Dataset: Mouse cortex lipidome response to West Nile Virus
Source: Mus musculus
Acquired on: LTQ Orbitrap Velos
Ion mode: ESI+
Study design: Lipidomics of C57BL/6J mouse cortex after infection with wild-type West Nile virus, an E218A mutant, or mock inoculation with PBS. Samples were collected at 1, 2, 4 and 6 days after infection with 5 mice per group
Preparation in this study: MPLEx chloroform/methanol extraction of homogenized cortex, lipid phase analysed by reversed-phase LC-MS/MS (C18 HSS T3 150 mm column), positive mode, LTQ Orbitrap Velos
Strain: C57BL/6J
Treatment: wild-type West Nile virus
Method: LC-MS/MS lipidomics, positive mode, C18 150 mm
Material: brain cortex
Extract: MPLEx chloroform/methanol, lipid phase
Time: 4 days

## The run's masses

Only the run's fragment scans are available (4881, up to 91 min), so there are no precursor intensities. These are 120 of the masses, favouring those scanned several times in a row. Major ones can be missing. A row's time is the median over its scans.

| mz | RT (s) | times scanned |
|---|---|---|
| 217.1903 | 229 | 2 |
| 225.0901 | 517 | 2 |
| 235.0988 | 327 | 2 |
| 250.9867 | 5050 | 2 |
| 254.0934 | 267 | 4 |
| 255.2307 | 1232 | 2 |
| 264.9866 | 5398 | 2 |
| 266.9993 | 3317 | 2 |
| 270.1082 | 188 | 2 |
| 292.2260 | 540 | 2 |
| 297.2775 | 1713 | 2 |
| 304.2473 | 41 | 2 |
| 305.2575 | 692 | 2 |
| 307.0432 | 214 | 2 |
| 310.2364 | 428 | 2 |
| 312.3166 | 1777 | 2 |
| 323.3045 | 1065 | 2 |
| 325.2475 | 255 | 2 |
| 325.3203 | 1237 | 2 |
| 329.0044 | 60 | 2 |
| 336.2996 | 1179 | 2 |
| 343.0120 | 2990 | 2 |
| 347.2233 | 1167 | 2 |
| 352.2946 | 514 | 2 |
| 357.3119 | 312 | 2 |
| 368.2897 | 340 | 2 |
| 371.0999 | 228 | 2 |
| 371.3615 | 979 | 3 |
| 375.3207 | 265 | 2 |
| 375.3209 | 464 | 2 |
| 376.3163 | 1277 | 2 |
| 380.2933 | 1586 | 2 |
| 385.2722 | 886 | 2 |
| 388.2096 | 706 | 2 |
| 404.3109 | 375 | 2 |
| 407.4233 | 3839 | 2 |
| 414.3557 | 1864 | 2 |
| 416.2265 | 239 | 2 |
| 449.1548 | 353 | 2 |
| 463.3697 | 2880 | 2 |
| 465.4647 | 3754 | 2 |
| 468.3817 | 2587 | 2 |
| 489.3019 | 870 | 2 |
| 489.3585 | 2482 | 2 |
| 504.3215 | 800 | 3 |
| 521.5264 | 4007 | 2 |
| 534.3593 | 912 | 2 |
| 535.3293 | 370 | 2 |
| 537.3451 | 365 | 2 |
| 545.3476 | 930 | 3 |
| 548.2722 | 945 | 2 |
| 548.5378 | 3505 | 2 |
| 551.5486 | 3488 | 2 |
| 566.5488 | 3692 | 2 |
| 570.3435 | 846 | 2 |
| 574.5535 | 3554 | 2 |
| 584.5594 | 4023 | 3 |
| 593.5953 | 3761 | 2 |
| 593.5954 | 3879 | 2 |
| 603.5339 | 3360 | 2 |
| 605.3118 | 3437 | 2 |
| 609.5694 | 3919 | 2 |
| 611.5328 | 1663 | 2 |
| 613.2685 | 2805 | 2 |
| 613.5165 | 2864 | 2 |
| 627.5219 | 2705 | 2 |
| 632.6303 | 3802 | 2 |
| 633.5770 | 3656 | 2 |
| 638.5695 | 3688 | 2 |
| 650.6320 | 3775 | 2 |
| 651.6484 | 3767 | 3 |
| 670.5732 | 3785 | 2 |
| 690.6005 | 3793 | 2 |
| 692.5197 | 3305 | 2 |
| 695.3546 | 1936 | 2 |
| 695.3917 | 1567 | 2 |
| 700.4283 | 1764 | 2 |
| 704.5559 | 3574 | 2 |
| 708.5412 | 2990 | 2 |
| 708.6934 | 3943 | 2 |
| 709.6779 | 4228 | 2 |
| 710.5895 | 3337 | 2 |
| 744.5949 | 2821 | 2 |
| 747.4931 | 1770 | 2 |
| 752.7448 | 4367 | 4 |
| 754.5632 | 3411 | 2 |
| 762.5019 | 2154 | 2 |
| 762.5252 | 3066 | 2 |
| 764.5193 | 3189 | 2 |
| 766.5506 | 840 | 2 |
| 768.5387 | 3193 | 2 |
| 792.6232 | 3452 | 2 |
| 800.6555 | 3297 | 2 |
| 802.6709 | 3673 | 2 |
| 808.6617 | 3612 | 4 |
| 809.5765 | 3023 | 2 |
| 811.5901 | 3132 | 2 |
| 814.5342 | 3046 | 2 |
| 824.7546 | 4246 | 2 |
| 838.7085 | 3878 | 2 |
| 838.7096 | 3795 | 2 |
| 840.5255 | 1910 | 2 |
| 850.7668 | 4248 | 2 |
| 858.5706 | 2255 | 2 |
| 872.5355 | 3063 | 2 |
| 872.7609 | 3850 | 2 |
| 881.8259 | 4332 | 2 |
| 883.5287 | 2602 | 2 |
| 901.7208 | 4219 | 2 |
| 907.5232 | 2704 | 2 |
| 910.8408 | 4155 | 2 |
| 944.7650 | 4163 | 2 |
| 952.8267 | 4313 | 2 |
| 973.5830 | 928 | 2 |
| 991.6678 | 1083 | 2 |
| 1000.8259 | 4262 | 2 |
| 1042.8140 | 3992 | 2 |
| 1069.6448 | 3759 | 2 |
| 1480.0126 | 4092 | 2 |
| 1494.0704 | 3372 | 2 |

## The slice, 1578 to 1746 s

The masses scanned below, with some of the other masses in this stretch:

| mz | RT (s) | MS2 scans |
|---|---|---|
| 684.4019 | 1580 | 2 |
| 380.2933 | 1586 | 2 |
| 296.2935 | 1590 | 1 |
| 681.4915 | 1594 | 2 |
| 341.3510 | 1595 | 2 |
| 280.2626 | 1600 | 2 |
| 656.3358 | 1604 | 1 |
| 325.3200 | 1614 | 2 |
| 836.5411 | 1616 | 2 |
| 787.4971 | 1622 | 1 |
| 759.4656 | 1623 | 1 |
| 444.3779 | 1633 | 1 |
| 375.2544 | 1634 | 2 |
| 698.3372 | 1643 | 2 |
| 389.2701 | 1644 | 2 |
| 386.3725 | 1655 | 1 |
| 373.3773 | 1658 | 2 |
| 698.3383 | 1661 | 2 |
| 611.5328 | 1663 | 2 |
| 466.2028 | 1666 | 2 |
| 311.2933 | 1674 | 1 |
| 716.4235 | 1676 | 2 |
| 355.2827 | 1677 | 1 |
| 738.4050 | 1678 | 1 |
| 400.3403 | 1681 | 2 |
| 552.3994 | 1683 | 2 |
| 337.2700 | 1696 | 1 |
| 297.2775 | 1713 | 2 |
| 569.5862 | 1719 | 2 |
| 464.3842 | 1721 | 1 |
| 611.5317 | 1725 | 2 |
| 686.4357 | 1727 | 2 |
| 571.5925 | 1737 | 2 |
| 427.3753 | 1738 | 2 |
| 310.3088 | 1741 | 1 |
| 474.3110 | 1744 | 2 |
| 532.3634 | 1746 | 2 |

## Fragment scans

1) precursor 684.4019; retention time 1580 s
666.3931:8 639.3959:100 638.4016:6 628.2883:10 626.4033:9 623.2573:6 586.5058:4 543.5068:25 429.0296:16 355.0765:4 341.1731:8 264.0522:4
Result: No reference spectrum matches. Candidate ion formulas, none certain: C34H58N3O11+ 0.08.

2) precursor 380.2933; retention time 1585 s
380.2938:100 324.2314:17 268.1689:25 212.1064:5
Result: Ion C26H38NO+, likely [M+H]+ of C26H37NO; structure open. Estimated probability 0.92.
Ranked candidates for C26H37NO [M+H]+: 2-phenyl-N-(2,4,6-tritert-butylphenyl)acetamide, CC(C)(C)c1cc(C(C)(C)C)c(NC(=O)Cc2ccccc2)c(C(C)(C)C)c1 (0.22) | Cc1ccc(C(=O)Nc2c(C(C)(C)C)cc(C(C)(C)C)cc2C(C)(C)C)cc1 (in silico) (0.04) | not listed (0.74)
Assigned peaks: 380.2938: precursor | 324.2314: C22H30NO+ loss of C4H8 | 268.1689: C18H22NO+ loss of C8H16 | 212.1064: C14H14NO+ loss of C12H24

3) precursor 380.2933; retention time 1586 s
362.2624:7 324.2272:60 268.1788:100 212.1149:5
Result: Composition C26H38NO+; not identified further. A better scan would help confirm this. Some main peaks are unassigned, so the spectrum may be mixed.

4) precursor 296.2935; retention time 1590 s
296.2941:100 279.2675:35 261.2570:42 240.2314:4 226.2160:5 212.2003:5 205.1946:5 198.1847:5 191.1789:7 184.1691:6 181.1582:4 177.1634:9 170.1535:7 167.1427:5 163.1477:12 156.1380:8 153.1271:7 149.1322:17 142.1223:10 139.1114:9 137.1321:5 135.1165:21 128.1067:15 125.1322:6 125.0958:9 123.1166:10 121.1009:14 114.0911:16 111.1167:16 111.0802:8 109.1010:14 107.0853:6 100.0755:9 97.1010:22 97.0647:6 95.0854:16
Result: Composition C19H38NO+; not identified further. Estimated probability 0.99.
Assigned peaks: 296.2941: precursor | 279.2675: C19H35O+ loss of NH3 | 261.2570: C19H33+ loss of H2O + NH3 | 240.2314: C15H30NO+ loss of C4H8 | 226.2160: C14H28NO+ loss of C5H10 | 212.2003: C13H26NO+ loss of C6H12 | 198.1847: C12H24NO+ loss of C7H14 | 184.1691: C11H22NO+ loss of C8H16 | 181.1582: C12H21O+ loss of C7H17N | 170.1535: C10H20NO+ loss of C9H18 | 167.1427: C11H19O+ loss of C8H19N | 156.1380: C9H18NO+ loss of C10H20 | 153.1271: C10H17O+ loss of C9H21N | 149.1322: C11H17+ | 142.1223: C8H16NO+ loss of C11H22 | 139.1114: C9H15O+ loss of C10H23N | 137.1321: C10H17+ loss of C9H21NO | 135.1165: C10H15+ | 128.1067: C7H14NO+ loss of C12H24 | 125.1322: C9H17+ loss of C10H21NO | 125.0958: C8H13O+ loss of C11H25N | 123.1166: C9H15+ loss of C10H23NO | 121.1009: C9H13+ | 114.0911: C6H12NO+ loss of C13H26 | 111.1167: C8H15+ loss of C11H23NO | 111.0802: C7H11O+ loss of C12H27N | 109.1010: C8H13+ loss of C11H25NO | 107.0853: C8H11+ | 100.0755: C5H10NO+ loss of C14H28 | 97.1010: C7H13+ loss of C12H25NO | 97.0647: C6H9O+ loss of C13H29N | 95.0854: C7H11+

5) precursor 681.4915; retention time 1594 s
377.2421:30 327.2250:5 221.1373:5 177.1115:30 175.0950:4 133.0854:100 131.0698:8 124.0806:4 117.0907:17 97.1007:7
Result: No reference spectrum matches. No formula scored well. By mass alone: 117.0907 C6H13O2+, 97.1007 C7H13+.

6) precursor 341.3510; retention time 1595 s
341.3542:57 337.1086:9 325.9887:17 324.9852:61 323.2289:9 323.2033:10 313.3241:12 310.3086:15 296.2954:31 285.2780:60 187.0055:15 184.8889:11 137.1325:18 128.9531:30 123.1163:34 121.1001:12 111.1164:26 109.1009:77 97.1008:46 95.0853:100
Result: Best ion formula, uncertain: C21H45N2O+. Estimated probability 0.66.
Ranked candidates for C21H44N2O [M+H]+: N-[3-(dimethylamino)propyl]hexadecanamide, CCCCCCCCCCCCCCCC(=O)NCCCN(C)C (0.15) | not listed (0.85)
Assigned peaks: 341.3542: precursor | 310.3086: C20H40NO+ loss of CH5N | 296.2954: C19H38NO+ loss of C2H7N | 137.1325: C10H17+ | 123.1163: C9H15+ | 121.1001: C9H13+ | 111.1164: C8H15+ | 109.1009: C8H13+ | 97.1008: C7H13+ | 95.0853: C7H11+

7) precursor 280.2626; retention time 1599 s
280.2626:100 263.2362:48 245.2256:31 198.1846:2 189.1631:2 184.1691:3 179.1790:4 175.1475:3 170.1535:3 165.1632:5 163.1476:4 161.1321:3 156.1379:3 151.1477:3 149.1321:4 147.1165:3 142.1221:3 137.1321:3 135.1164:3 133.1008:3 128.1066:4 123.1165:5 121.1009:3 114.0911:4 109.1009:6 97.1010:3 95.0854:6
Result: Composition C18H34NO+; not identified further. Estimated probability 1.00.
Assigned peaks: 280.2626: precursor | 263.2362: C18H31O+ loss of NH3 | 245.2256: C18H29+ loss of H2O + NH3 | 198.1846: C12H24NO+ loss of C6H10 | 184.1691: C11H22NO+ loss of C7H12 | 179.1790: C13H23+ loss of C5H11NO | 170.1535: C10H20NO+ loss of C8H14 | 165.1632: C12H21+ loss of C6H13NO | 163.1476: C12H19+ loss of C6H15NO | 156.1379: C9H18NO+ loss of C9H16 | 151.1477: C11H19+ loss of C7H15NO | 149.1321: C11H17+ loss of C7H17NO | 147.1165: C11H15+ | 142.1221: C8H16NO+ loss of C10H18 | 137.1321: C10H17+ loss of C8H17NO | 135.1164: C10H15+ loss of C8H19NO | 133.1008: C10H13+ | 128.1066: C7H14NO+ loss of C11H20 | 123.1165: C9H15+ loss of C9H19NO | 121.1009: C9H13+ loss of C9H21NO | 114.0911: C6H12NO+ loss of C12H22 | 109.1009: C8H13+ loss of C10H21NO | 97.1010: C7H13+ loss of C11H21NO | 95.0854: C7H11+ loss of C11H23NO

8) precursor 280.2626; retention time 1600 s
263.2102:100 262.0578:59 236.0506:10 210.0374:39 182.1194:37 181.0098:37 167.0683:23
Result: Composition C18H34NO+; not identified further. A better scan would help confirm this. Some main peaks are unassigned, so the spectrum may be mixed.

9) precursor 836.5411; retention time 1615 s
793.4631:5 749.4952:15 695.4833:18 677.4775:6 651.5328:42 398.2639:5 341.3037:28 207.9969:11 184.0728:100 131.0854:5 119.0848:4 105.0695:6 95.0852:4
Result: phosphatidylserine; PS 40:6; C46H78NO10P; [M+H]+.
Assigned peaks: 695.4833: C36H72O10P+ loss of C10H7N | 677.4775: C43H65O6+ | 398.2639: C18H41NO6P+ | 341.3037: C21H41O3+ | 131.0854: C10H11+ | 119.0848: C9H11+ | 105.0695: C8H9+ | 95.0852: C7H11+

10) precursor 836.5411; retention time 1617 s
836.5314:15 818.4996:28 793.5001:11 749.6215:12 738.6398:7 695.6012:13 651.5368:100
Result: Fragments are those of a phosphatidylserine. Mass fits PS 40:6, C46H78NO10P, as [M+H]+.
Assigned peaks: 793.5001: C44H74O10P+ loss of C2H5N

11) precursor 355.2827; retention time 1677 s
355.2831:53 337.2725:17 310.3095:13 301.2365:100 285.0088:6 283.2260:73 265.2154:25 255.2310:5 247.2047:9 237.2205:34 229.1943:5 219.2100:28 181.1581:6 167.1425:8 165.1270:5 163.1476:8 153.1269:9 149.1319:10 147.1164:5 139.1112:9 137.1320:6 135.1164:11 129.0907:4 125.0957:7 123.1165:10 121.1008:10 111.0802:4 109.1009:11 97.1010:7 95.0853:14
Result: Composition C21H39O4+; not identified further. Estimated probability 0.96.
Ranked candidates for C21H38O4 [M+H]+: 1,6-dioxacyclotricosane-7,23-dione, O=C1CCCCCCCCCCCCCCCC(=O)OCCCCO1 (0.25) | not listed (0.75)
Assigned peaks: 355.2831: precursor | 337.2725: C21H37O3+ loss of H2O | 301.2365: C17H33O4+ loss of C4H6 | 283.2260: C17H31O3+ loss of C4H8O | 265.2154: C17H29O2+ loss of C4H10O2 | 255.2310: C16H31O2+ loss of C5H8O2 | 237.2205: C16H29O+ loss of C5H10O3 | 219.2100: C16H27+ loss of C5H12O4 | 181.1581: C12H21O+ loss of C9H18O3 | 167.1425: C11H19O+ loss of C10H20O3 | 165.1270: C11H17O+ loss of C10H22O3 | 163.1476: C12H19+ loss of C9H20O4 | 153.1269: C10H17O+ | 149.1319: C11H17+ | 147.1164: C11H15+ | 139.1112: C9H15O+ | 137.1320: C10H17+ | 135.1164: C10H15+ | 129.0907: C7H13O2+ | 125.0957: C8H13O+ | 123.1165: C9H15+ | 121.1008: C9H13+ | 111.0802: C7H11O+ | 109.1009: C8H13+ | 97.1010: C7H13+ | 95.0853: C7H11+

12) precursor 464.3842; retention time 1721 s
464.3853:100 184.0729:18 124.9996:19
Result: Composition C25H55NO4P+; not identified further. Estimated probability 0.96.
Assigned peaks: 464.3853: precursor | 184.0729: C5H15NO4P+ | 124.9996: C2H6O4P+

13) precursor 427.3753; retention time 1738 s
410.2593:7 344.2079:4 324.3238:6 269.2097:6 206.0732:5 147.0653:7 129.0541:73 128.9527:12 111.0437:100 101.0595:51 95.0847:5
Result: Ion C26H51O4+, likely [M+H]+ of C26H50O4; structure open. Estimated probability 0.97.
Ranked candidates for C26H50O4 [M+H]+: bis(8-methylnonyl) hexanedioate, CC(C)CCCCCCCOC(=O)CCCCC(=O)OCCCCCCCC(C)C (0.21) | didecyl hexanedioate, CCCCCCCCCCOC(=O)CCCCC(=O)OCCCCCCCCCC (0.08) | bis(5-methyl-2-propan-2-ylhexyl) hexanedioate, CC(C)CCC(COC(=O)CCCCC(=O)OCC(CCC(C)C)C(C)C)C(C)C (0.03) | not listed (0.68)
Assigned peaks: 269.2097: C16H29O3+ loss of C10H22O | 147.0653: C6H11O4+ | 129.0541: C6H9O3+ | 111.0437: C6H7O2+ | 101.0595: C5H9O2+ | 95.0847: C7H11+

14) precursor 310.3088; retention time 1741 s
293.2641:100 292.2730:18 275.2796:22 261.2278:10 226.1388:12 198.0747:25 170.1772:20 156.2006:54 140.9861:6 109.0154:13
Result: Best ion formula, uncertain: C20H40NO+. A better scan would help confirm this.

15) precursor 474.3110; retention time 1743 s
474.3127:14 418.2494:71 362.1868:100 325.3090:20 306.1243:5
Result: Best ion formula, uncertain: C28H45NO3P+. A better scan would help confirm this. Estimated probability 0.71.
Ranked candidates for C28H44NO3P [M+H]+: CC(C)(C)c1ccc(OP(N)(=O)Oc2ccc(C(C)(C)C)cc2C(C)(C)C)c(C(C)(C)C)c1 (in silico) (0.11) | not listed (0.89)
Assigned peaks: 474.3127: precursor | 418.2494: C24H37NO3P+ loss of C4H8 | 362.1868: C20H29NO3P+ loss of C8H16 | 306.1243: C16H21NO3P+ loss of C12H24

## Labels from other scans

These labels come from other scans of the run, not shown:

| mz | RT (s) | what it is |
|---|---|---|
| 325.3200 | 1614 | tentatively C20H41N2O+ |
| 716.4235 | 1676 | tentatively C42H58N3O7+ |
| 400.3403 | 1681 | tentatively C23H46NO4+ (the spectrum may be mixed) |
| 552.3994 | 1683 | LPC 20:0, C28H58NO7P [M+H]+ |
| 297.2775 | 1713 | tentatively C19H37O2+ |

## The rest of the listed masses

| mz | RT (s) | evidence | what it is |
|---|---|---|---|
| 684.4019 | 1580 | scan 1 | unassigned |
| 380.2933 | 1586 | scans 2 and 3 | probably C26H37NO [M+H]+ |
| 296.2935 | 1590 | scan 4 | C19H38NO+ |
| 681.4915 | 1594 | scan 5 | unassigned |
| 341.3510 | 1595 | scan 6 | tentatively C21H45N2O+ |
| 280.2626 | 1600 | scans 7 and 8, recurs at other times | C18H34NO+ (perhaps background, or a peak's tail) |
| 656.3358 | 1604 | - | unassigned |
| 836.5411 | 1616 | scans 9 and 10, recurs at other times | PS 40:6, C46H78NO10P [M+H]+ (perhaps background, or a peak's tail) |
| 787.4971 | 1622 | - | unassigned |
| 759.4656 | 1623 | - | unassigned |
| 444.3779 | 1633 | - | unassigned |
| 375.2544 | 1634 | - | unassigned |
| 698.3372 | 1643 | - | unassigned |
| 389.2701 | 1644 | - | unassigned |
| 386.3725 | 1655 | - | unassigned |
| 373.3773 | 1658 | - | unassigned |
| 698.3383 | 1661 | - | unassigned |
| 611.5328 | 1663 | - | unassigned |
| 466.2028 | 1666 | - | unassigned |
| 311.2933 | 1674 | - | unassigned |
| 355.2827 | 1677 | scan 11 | C21H39O4+ |
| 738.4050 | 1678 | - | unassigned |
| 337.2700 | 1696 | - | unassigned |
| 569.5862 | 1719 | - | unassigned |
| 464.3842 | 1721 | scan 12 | C25H55NO4P+ |
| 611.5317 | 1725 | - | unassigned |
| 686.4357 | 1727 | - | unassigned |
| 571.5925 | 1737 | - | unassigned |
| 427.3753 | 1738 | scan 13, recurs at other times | probably C26H50O4 [M+H]+ (perhaps background, or a peak's tail) |
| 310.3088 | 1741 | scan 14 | tentatively C20H40NO+ |
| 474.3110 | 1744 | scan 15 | tentatively C28H45NO3P+ |
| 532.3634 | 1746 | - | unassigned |